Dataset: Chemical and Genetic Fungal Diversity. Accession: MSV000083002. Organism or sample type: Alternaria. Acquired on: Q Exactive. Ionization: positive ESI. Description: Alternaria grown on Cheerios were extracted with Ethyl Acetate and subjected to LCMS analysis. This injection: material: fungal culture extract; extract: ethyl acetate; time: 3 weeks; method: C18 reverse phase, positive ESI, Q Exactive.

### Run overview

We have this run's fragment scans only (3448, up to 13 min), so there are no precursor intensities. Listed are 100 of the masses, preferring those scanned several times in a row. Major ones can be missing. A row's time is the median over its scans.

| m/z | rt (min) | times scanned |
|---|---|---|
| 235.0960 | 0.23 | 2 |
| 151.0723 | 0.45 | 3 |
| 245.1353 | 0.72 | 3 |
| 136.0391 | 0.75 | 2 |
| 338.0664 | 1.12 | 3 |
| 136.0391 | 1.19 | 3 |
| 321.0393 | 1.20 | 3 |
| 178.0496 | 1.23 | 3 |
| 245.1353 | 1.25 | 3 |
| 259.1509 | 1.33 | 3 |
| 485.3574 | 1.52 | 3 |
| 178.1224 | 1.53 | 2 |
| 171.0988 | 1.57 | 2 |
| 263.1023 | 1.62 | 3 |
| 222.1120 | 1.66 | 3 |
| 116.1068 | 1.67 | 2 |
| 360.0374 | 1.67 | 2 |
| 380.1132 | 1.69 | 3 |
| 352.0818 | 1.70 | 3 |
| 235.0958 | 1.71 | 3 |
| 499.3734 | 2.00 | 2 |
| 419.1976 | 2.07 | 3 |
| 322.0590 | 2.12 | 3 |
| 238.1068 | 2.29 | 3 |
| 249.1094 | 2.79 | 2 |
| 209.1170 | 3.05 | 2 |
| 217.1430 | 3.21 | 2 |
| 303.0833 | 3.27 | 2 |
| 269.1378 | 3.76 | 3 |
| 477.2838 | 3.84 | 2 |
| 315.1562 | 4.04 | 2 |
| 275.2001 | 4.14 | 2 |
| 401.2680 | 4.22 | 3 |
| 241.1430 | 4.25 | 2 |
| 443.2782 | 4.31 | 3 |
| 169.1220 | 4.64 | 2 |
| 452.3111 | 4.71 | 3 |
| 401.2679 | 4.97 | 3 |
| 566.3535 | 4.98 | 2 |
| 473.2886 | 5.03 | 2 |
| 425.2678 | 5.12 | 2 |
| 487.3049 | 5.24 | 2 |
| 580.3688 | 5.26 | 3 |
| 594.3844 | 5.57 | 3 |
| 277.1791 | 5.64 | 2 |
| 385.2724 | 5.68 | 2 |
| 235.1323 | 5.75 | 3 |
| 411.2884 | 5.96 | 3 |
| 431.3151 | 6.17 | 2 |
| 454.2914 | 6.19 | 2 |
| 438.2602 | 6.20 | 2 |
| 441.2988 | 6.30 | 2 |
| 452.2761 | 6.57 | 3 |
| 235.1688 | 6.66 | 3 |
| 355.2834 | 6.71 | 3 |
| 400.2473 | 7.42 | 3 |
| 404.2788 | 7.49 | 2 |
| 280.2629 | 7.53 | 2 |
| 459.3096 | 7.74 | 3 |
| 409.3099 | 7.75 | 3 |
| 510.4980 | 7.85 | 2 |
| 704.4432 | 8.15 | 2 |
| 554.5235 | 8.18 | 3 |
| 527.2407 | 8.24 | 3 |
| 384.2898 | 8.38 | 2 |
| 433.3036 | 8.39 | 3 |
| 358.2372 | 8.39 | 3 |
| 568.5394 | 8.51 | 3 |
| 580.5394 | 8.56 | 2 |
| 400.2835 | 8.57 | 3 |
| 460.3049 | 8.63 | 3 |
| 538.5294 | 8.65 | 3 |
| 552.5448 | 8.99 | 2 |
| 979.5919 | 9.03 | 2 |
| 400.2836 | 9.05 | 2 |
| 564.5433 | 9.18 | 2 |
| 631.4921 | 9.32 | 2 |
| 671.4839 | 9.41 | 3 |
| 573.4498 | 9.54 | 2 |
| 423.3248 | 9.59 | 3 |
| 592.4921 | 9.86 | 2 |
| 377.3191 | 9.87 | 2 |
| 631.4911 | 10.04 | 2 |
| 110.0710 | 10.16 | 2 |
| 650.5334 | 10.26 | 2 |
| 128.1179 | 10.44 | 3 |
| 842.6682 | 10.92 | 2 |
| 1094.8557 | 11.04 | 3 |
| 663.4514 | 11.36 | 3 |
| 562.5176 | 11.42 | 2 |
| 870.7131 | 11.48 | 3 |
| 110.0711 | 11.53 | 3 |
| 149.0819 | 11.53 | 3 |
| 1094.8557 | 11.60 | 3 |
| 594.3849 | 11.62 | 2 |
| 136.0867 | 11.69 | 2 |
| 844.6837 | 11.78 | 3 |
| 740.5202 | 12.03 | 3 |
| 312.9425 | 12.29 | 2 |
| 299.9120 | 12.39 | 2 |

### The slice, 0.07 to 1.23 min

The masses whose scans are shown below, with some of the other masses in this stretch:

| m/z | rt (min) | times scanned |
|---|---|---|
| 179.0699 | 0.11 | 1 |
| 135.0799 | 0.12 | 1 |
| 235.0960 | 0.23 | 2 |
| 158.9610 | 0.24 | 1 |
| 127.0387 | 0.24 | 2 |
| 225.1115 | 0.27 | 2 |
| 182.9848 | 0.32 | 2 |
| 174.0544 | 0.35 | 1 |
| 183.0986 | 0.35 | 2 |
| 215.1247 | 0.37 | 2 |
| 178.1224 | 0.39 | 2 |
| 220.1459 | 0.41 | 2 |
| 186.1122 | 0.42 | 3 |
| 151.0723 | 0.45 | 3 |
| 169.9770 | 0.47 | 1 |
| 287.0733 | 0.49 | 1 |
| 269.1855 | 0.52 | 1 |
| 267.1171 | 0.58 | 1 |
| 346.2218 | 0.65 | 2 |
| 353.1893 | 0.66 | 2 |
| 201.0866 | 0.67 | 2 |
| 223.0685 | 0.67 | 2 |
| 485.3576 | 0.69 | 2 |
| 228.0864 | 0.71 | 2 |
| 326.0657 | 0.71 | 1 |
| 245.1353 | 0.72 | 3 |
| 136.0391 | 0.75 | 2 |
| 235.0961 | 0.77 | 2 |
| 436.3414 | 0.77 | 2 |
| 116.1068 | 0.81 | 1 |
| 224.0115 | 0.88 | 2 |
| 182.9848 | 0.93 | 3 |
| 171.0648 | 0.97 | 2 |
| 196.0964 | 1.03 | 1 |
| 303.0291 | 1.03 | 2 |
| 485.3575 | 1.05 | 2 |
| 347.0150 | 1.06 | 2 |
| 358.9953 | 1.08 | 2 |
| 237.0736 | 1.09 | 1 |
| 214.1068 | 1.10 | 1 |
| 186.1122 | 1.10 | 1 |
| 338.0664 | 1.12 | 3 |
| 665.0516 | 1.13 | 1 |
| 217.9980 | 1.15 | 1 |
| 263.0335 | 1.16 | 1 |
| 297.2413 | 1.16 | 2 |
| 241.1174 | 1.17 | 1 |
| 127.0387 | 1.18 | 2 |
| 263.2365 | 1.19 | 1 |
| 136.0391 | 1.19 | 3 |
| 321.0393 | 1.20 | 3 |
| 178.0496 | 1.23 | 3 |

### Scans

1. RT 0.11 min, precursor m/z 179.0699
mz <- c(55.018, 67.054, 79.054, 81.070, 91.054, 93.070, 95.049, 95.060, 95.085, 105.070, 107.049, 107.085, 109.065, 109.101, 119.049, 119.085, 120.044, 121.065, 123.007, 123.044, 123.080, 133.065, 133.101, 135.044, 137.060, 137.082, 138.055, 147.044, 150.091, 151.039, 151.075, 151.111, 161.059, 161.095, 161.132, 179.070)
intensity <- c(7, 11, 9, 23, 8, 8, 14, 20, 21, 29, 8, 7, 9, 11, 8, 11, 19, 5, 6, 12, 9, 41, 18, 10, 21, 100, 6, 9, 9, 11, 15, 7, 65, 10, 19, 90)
C10H11O3+; most likely C10H10O3 as [M+H]+. No structure assigned. (p = 0.84).
Peaks: 55.018: C3H3O+; 67.054: C5H7+; 79.054: C6H7+; 81.070: C6H9+; 91.054: C7H7+; 93.070: C7H9+; 95.049: C6H7O+; 95.085: C7H11+; 105.070: C8H9+; 107.049: C7H7O+; 107.085: C8H11+; 109.065: C7H9O+; 119.049: C8H7O+; 121.065: C8H9O+; 123.044: C7H7O2+; 123.080: C8H11O+; 133.065: C9H9O+; 135.044: C8H7O2+; 137.060: C8H9O2+; 147.044: C9H7O2+; 151.039: C8H7O3+; 151.075: C9H11O2+; 161.059: C10H9O2+; 179.070: C10H11O3+ precursor

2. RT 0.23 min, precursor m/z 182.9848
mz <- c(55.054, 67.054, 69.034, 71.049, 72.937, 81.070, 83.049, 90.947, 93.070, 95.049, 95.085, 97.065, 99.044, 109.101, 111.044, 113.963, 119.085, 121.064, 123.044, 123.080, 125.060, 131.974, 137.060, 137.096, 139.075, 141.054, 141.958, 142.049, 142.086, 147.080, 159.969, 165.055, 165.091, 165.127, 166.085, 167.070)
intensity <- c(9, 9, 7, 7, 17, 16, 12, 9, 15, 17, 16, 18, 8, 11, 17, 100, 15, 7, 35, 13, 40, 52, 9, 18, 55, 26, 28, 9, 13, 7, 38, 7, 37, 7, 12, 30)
Probably not a sample metabolite as such: iron adduct ion, FeC5H7N2O2+. (p = 0.94)

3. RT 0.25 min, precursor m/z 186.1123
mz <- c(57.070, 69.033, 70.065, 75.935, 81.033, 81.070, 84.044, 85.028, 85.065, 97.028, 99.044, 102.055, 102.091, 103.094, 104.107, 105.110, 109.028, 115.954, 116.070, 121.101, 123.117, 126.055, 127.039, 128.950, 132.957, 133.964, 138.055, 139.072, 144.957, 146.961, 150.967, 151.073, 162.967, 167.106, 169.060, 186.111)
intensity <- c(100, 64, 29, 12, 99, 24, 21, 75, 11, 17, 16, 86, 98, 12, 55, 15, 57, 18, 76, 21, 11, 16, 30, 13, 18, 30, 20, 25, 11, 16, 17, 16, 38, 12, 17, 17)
Ion formula probably C9H16NO3+. A better scan would help confirm this. (p = 0.89).
Peaks: 57.070: C4H9+; 69.033: C4H5O+; 70.065: C4H8N+; 81.033: C5H5O+; 81.070: C6H9+; 84.044: C4H6NO+; 85.028: C4H5O2+; 85.065: C5H9O+; 97.028: C5H5O2+; 99.044: C5H7O2+; 102.055: C4H8NO2+; 102.091: C5H12NO+; 104.107: C5H14NO+; 109.028: C6H5O2+; 116.070: C5H10NO2+; 126.055: C6H8NO2+; 127.039: C6H7O3+; 138.055: C7H8NO2+; 186.111: C9H16NO3+ precursor

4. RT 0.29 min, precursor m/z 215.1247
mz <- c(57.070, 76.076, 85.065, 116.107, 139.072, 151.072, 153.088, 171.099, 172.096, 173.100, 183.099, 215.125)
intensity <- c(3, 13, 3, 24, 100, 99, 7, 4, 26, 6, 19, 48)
[M+H]+ of C7H14N6O2; best candidate, uncertain: 2-N,4-N-bis(methoxymethyl)-1,3,5-triazine-2,4,6-triamine, COCNc1nc(N)nc(NCOC)n1. (p = 0.67).
Peaks: 76.076: C3H10NO+; 183.099: C6H11N6O+; 215.125: C7H15N6O2+ precursor
Chance of each structure for C7H14N6O2 [M+H]+: 0.67 2-N,4-N-bis(methoxymethyl)-1,3,5-triazine-2,4,6-triamine, COCNc1nc(N)nc(NCOC)n1; 0.10 2-N,2-N-bis(methoxymethyl)-1,3,5-triazine-2,4,6-triamine, COCN(COC)c1nc(N)nc(N)n1; 0.23 none of these

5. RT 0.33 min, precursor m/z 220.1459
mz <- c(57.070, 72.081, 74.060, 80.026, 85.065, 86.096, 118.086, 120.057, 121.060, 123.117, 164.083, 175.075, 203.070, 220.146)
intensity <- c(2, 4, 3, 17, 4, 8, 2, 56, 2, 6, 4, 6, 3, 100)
C11H23ClNO+; most likely C11H22ClNO as [M+H]+. No structure assigned. (p = 0.84).
Peaks: 57.070: C4H9+; 72.081: C4H10N+; 74.060: C3H8NO+; 80.026: C2H7ClN+; 85.065: C5H9O+; 86.096: C5H12N+; 120.057: C5H11ClN+; 123.117: C9H15+; 164.083: C7H15ClNO+; 220.146: C11H23ClNO+ precursor
Chance of each structure for C11H22ClNO [M+H]+: 0.17 CC1(C)CC(O)CC(C)(C)N1CCCl (in silico); 0.83 none of these

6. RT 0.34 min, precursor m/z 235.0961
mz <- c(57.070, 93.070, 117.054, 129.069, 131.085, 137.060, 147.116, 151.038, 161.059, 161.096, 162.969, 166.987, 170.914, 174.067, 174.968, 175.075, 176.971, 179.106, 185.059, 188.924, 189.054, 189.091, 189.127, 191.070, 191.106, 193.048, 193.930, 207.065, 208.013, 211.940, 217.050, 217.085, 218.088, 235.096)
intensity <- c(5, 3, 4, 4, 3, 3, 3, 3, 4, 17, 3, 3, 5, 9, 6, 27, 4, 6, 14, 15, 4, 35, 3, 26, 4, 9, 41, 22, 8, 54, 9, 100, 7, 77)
C13H15O4+; most likely C13H14O4 as [M+H]+. No structure assigned. (p = 0.85).
Peaks: 57.070: C4H9+; 129.069: C10H9+; 161.096: C11H13O+; 175.075: C11H11O2+; 179.106: C11H15O2+; 185.059: C12H9O2+; 189.091: C12H13O2+; 191.070: C11H11O3+; 193.048: C10H9O4+; 207.065: C11H11O4+; 217.085: C13H13O3+; 235.096: C13H15O4+ precursor

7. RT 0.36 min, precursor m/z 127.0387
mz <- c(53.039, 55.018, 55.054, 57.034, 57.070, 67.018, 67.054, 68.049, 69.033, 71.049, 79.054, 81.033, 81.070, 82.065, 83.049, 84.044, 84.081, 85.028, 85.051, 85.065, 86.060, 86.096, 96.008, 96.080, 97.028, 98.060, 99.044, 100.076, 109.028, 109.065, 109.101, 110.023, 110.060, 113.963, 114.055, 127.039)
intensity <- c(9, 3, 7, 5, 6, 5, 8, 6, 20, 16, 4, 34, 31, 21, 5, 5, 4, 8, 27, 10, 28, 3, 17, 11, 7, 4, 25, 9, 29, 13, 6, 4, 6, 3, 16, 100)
Mass differences fit H2O to 109.028, CO to 99.044, CH2O2 to 81.033, C2H2O3 to 53.039. Small ions: 109.028 C6H5O2+, 99.044 C5H7O2+, 97.028 C5H5O2+, 96.008 C4H2NO2+, 85.028 C4H5O2+, 83.049 C5H7O+, 81.033 C5H5O+, 79.054 C6H7+, 71.049 C4H7O+, 69.033 C4H5O+, 67.054 C5H7+, 67.018 C4H3O+, 57.034 C3H5O+, 55.054 C4H7+, 55.018 C3H3O+, 53.039 C4H5+. Formula: undetermined. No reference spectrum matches.

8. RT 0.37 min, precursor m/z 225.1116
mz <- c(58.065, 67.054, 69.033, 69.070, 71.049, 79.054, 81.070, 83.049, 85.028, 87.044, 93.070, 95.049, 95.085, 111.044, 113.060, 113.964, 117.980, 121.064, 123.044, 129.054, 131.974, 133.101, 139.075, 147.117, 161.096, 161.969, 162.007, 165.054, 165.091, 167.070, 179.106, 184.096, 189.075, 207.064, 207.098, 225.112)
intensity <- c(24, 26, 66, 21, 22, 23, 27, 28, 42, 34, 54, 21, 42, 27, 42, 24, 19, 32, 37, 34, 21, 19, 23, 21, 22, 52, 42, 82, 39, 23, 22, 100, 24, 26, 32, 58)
C12H17O4+; most likely C12H16O4 as [M+H]+. No structure assigned. (p = 0.92).
Peaks: 67.054: C5H7+; 69.033: C4H5O+; 69.070: C5H9+; 71.049: C4H7O+; 79.054: C6H7+; 81.070: C6H9+; 83.049: C5H7O+; 85.028: C4H5O2+; 87.044: C4H7O2+; 93.070: C7H9+; 95.049: C6H7O+; 95.085: C7H11+; 111.044: C6H7O2+; 113.060: C6H9O2+; 121.064: C8H9O+; 123.044: C7H7O2+; 129.054: C6H9O3+; 133.101: C10H13+; 139.075: C8H11O2+; 147.117: C11H15+; 161.096: C11H13O+; 165.054: C9H9O3+; 165.091: C10H13O2+; 167.070: C9H11O3+; 179.106: C11H15O2+; 225.112: C12H17O4+ precursor

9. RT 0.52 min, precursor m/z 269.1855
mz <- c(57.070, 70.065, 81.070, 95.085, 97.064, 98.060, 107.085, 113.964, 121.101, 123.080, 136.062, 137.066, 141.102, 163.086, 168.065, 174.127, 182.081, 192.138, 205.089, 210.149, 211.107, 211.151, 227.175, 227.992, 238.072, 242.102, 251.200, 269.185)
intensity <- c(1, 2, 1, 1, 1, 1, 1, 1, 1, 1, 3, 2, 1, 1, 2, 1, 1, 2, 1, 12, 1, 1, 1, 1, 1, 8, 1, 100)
Ion formula probably C14H25N2O3+. This ion alone may not settle the call. (p = 0.76).
Peaks: 57.070: C4H9+; 70.065: C4H8N+; 81.070: C6H9+; 95.085: C7H11+; 97.064: C6H9O+; 98.060: C5H8NO+; 107.085: C8H11+; 123.080: C8H11O+; 141.102: C7H13N2O+; 168.065: C8H10NO3+; 174.127: C12H16N+; 182.081: C9H12NO3+; 192.138: C12H18NO+; 210.149: C12H20NO2+; 211.107: C10H15N2O3+; 227.175: C12H23N2O2+; 269.185: C14H25N2O3+ precursor

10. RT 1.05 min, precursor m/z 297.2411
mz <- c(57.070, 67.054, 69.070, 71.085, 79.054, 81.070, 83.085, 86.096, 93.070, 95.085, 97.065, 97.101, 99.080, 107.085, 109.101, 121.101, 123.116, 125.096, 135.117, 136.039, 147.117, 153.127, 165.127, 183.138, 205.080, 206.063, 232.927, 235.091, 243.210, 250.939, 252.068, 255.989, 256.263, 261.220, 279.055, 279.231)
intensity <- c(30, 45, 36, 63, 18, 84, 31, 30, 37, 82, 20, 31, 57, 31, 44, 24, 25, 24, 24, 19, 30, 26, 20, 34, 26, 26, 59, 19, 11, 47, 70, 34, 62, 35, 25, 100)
Mass differences fit H2O to 279.231, 2 H2O to 261.220, 3 H2O to 243.210. Small ions: 165.127 C11H17O+, 153.127 C10H17O+, 135.117 C10H15+, 125.096 C8H13O+, 123.116 C9H15+, 109.101 C8H13+, 107.085 C8H11+, 99.080 C6H11O+, 97.101 C7H13+, 97.065 C6H9O+, 95.085 C7H11+, 93.070 C7H9+, 86.096 C5H12N+, 83.085 C6H11+, 81.070 C6H9+, 79.054 C6H7+, 71.085 C5H11+, 69.070 C5H9+, 67.054 C5H7+, 57.070 C4H9+. Formula: undetermined. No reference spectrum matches.

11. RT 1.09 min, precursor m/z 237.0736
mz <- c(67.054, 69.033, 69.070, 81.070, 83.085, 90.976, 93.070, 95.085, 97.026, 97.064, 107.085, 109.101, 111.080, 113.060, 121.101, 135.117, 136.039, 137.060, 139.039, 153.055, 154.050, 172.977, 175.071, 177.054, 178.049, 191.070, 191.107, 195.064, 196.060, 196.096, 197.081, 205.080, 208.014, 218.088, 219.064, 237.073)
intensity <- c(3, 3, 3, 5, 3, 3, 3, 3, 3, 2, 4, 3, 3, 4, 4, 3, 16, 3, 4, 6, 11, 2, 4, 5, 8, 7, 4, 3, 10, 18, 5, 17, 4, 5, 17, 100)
Ion formula probably C10H14NaO5+. A better scan would help confirm this.

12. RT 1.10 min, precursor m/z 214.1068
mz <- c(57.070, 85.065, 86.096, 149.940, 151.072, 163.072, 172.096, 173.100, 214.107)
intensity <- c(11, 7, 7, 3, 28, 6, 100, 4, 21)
C10H16NO4+; most likely C10H15NO4 as [M+H]+. No structure assigned. (p = 0.85).
Peaks: 57.070: C4H9+; 85.065: C5H9O+; 86.096: C5H12N+; 172.096: C8H14NO3+; 214.107: C10H16NO4+ precursor

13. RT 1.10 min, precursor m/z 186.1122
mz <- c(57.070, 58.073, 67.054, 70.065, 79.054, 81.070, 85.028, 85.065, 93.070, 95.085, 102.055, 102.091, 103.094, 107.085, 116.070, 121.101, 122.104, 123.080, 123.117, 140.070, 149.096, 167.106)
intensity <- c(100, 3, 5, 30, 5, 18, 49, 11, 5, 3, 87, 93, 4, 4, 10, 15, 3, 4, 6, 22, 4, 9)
C9H16NO3+; most likely C9H15NO3 as [M+H]+. No structure assigned. (p = 0.83).
Peaks: 57.070: C4H9+; 67.054: C5H7+; 70.065: C4H8N+; 79.054: C6H7+; 81.070: C6H9+; 85.028: C4H5O2+; 85.065: C5H9O+; 93.070: C7H9+; 102.055: C4H8NO2+; 102.091: C5H12NO+; 116.070: C5H10NO2+; 123.080: C8H11O+; 140.070: C7H10NO2+
Chance of each structure for C9H15NO3 [M+H]+: 0.07 CC(=O)CC(=O)NC(=O)CC(C)C (in silico); 0.06 2-methyl-N-(3-oxobutanoyl)butanamide, CCC(C)C(=O)NC(=O)CC(C)=O; 0.04 N-(3-oxobutanoyl)pentanamide, CCCCC(=O)NC(=O)CC(C)=O; 0.83 none of these

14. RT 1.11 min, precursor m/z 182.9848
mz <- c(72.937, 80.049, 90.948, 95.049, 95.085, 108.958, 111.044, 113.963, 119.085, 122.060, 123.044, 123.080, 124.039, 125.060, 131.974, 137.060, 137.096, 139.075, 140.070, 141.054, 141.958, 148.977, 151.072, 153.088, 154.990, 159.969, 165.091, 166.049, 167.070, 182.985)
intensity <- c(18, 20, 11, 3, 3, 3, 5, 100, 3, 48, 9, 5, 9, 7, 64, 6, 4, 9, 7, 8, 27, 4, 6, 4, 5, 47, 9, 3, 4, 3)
Probably not a sample metabolite as such: iron adduct ion, FeC5H7N2O2+. A better scan would help confirm this. (p = 0.92)

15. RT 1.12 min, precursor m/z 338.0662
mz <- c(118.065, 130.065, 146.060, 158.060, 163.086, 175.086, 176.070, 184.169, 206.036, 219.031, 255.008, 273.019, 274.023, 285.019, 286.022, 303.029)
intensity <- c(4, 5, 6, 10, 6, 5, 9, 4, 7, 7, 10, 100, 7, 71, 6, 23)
C12H18Cl2N3O4+; most likely C12H14Cl2N2O4 as [M+NH4]+. No structure assigned. (p = 0.86).
Peaks: 118.065: C8H8N+; 130.065: C9H8N+; 146.060: C9H8NO+; 158.060: C10H8NO+; 163.086: C9H11N2O+; 175.086: C10H11N2O+; 176.070: C10H10NO2+; 206.036: C11H9ClNO+; 219.031: C11H8ClN2O+; 255.008: C11H9Cl2N2O+; 273.019: C11H11Cl2N2O2+; 285.019: C12H11Cl2N2O2+; 303.029: C12H13Cl2N2O3+
Chance of each structure for C12H14Cl2N2O4 [M+NH4]+: 0.18 NC(=O)c1ccc(C(O)C(CO)NC(=O)C(Cl)Cl)cc1; 0.12 O=CNc1ccc(C(O)C(CO)NC(=O)C(Cl)Cl)cc1 (in silico); 0.70 none of these

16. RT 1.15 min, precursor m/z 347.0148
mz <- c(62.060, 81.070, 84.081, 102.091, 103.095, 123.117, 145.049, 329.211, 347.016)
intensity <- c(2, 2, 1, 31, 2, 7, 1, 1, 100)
Small ions: 123.117 C9H15+, 102.091 C5H12NO+, 81.070 C6H9+, 62.060 C2H8NO+. Ranked ion formulas (unconfirmed): C13H17BrClN2O2+, score 0.22. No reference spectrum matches.

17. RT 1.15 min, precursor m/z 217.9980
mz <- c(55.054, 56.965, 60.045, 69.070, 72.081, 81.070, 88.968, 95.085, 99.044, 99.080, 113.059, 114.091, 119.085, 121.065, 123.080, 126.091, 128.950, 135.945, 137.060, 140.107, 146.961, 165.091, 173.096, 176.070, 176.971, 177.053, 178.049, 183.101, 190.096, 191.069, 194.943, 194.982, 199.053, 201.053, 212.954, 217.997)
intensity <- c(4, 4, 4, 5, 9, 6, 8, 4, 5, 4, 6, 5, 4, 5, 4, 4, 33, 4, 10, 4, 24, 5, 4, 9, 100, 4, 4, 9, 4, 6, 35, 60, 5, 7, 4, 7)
Probably not a sample metabolite as such: iron adduct ion, FeC5H10N2O4+. (p = 0.85)

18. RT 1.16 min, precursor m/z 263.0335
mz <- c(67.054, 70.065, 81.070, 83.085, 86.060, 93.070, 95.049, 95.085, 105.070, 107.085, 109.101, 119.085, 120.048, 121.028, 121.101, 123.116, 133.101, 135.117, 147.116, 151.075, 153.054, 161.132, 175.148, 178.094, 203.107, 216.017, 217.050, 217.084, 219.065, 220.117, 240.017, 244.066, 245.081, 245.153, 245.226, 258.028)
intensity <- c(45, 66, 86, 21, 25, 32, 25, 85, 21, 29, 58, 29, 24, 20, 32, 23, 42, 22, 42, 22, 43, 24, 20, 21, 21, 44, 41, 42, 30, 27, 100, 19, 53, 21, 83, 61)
Small ions: 95.049 C6H7O+, 86.060 C4H8NO+, 83.085 C6H11+, 81.070 C6H9+, 70.065 C4H8N+, 67.054 C5H7+. Formula: undetermined. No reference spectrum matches.

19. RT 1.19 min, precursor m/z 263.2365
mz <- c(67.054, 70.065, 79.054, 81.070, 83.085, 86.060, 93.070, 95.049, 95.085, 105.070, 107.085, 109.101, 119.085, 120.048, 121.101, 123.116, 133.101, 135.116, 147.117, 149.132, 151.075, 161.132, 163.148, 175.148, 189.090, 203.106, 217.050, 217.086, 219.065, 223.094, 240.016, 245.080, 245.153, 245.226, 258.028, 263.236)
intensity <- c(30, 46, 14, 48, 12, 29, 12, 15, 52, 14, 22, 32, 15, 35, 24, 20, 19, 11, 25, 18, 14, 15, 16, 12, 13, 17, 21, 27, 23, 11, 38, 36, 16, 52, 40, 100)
Mass differences fit H2O to 245.226. Small ions: 163.148 C12H19+, 161.132 C12H17+, 149.132 C11H17+, 147.117 C11H15+, 135.116 C10H15+, 133.101 C10H13+, 123.116 C9H15+, 119.085 C9H11+, 109.101 C8H13+, 107.085 C8H11+, 105.070 C8H9+, 95.085 C7H11+, 95.049 C6H7O+, 93.070 C7H9+, 83.085 C6H11+, 81.070 C6H9+, 79.054 C6H7+, 67.054 C5H7+. Formula: undetermined. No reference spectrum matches.

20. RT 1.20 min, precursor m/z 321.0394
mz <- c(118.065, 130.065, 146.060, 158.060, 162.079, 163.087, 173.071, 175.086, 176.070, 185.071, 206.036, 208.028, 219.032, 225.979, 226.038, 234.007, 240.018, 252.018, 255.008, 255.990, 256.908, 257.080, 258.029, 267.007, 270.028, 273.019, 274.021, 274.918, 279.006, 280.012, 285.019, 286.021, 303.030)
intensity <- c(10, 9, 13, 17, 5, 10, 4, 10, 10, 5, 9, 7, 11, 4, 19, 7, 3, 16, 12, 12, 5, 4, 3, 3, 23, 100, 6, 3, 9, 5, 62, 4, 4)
Elutes with scan 15, and the two masses fit one molecule, C12H14Cl2N2O4, as [M+NH4]+ there and [M+H]+ here. [M+H]+ of C12H14Cl2N2O4; a weak lead is NC(=O)c1ccc(C(O)C(CO)NC(=O)C(Cl)Cl)cc1 or something close to it. (p = 0.51).
Peaks: 118.065: C8H8N+; 130.065: C9H8N+; 146.060: C9H8NO+; 158.060: C10H8NO+; 163.087: C9H11N2O+; 173.071: C10H9N2O+; 175.086: C10H11N2O+; 176.070: C10H10NO2+; 185.071: C11H9N2O+; 206.036: C11H9ClNO+; 208.028: C8H12Cl2NO+; 219.032: C11H8ClN2O+; 252.018: C9H12Cl2NO3+; 255.008: C11H9Cl2N2O+; 273.019: C11H11Cl2N2O2+; 285.019: C12H11Cl2N2O2+
Chance of each structure for C12H14Cl2N2O4 [M+H]+: 0.36 NC(=O)c1ccc(C(O)C(CO)NC(=O)C(Cl)Cl)cc1; 0.03 O=CNc1ccc(C(O)C(CO)NC(=O)C(Cl)Cl)cc1 (in silico); 0.61 none of these

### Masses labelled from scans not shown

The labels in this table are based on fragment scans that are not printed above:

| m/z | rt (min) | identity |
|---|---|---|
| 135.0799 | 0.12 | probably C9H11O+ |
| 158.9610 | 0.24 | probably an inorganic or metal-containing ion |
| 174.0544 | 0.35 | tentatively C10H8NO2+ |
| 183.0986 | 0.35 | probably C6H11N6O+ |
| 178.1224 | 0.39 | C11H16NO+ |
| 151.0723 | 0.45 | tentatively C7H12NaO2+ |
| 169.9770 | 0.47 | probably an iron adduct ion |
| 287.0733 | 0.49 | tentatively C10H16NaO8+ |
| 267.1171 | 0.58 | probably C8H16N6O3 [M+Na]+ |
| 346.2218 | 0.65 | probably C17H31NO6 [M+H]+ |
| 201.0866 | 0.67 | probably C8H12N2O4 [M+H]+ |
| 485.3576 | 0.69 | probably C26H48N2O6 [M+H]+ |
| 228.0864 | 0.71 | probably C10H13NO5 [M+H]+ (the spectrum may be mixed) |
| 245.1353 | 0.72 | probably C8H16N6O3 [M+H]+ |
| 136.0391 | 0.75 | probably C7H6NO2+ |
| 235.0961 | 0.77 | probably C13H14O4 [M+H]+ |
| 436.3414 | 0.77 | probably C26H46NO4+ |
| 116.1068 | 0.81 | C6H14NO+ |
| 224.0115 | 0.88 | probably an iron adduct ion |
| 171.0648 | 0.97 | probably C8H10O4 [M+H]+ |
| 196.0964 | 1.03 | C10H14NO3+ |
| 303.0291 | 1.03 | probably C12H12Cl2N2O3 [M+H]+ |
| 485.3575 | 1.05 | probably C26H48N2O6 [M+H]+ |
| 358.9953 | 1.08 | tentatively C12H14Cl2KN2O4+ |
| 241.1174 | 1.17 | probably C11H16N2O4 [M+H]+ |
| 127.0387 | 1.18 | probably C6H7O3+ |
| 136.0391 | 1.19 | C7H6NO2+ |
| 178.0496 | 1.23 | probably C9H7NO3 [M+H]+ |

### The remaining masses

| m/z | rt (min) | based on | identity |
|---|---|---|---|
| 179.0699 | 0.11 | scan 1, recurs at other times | probably C10H10O3 [M+H]+ (perhaps background, or a peak's tail) |
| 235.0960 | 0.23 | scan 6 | probably C13H14O4 [M+H]+ |
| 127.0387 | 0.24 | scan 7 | unknown |
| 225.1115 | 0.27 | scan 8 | probably C12H16O4 [M+H]+ |
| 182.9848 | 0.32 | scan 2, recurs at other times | probably an iron adduct ion (perhaps background, or a peak's tail) |
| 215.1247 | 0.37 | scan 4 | tentatively 2-N,4-N-bis(methoxymethyl)-1,3,5-triazine-2,4,6-triamine, C7H14N6O2 [M+H]+, usually a lab contaminant |
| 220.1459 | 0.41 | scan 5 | probably C11H22ClNO [M+H]+ |
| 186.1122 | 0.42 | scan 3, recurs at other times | tentatively C9H16NO3+ (perhaps background, or a peak's tail) |
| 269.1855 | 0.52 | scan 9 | tentatively C14H25N2O3+ |
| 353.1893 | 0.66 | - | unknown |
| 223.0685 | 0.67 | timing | probably [M+Na]+ of the molecule that gives 201.0866 (C8H12N2O4) |
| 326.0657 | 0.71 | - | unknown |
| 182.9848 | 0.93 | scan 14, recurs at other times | probably an iron adduct ion (perhaps background, or a peak's tail) |
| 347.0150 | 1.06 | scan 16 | unknown |
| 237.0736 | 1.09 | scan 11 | tentatively C10H14NaO5+ |
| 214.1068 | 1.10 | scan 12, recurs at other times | probably C10H15NO4 [M+H]+ (perhaps background, or a peak's tail) |
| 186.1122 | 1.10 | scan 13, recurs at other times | probably C9H15NO3 [M+H]+ (perhaps background, or a peak's tail) |
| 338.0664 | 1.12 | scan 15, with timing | probably [M+NH4]+ of the molecule that gives 321.0393 (tentatively NC(=O)c1ccc(C(O)C(CO)NC(=O)C(Cl)Cl)cc1 or an isomer) |
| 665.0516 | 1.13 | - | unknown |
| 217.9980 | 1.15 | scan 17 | probably an iron adduct ion |
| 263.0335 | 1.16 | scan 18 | unknown |
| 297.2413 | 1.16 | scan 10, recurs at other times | unknown (perhaps background, or a peak's tail) |
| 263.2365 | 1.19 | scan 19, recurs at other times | unknown (perhaps background, or a peak's tail) |
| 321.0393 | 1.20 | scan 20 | tentatively NC(=O)c1ccc(C(O)C(CO)NC(=O)C(Cl)Cl)cc1 or an isomer, C12H14Cl2N2O4 [M+H]+ |

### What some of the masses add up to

- At 0.67 min, 2 masses probably come from one molecule, C8H12N2O4: 201.0866 [M+H]+ and 223.0685 [M+Na]+.
- At 1.20 min, 2 masses probably come from one molecule, tentatively NC(=O)c1ccc(C(O)C(CO)NC(=O)C(Cl)Cl)cc1 or an isomer (C12H14Cl2N2O4): 321.0393 [M+H]+ and 338.0664 [M+NH4]+.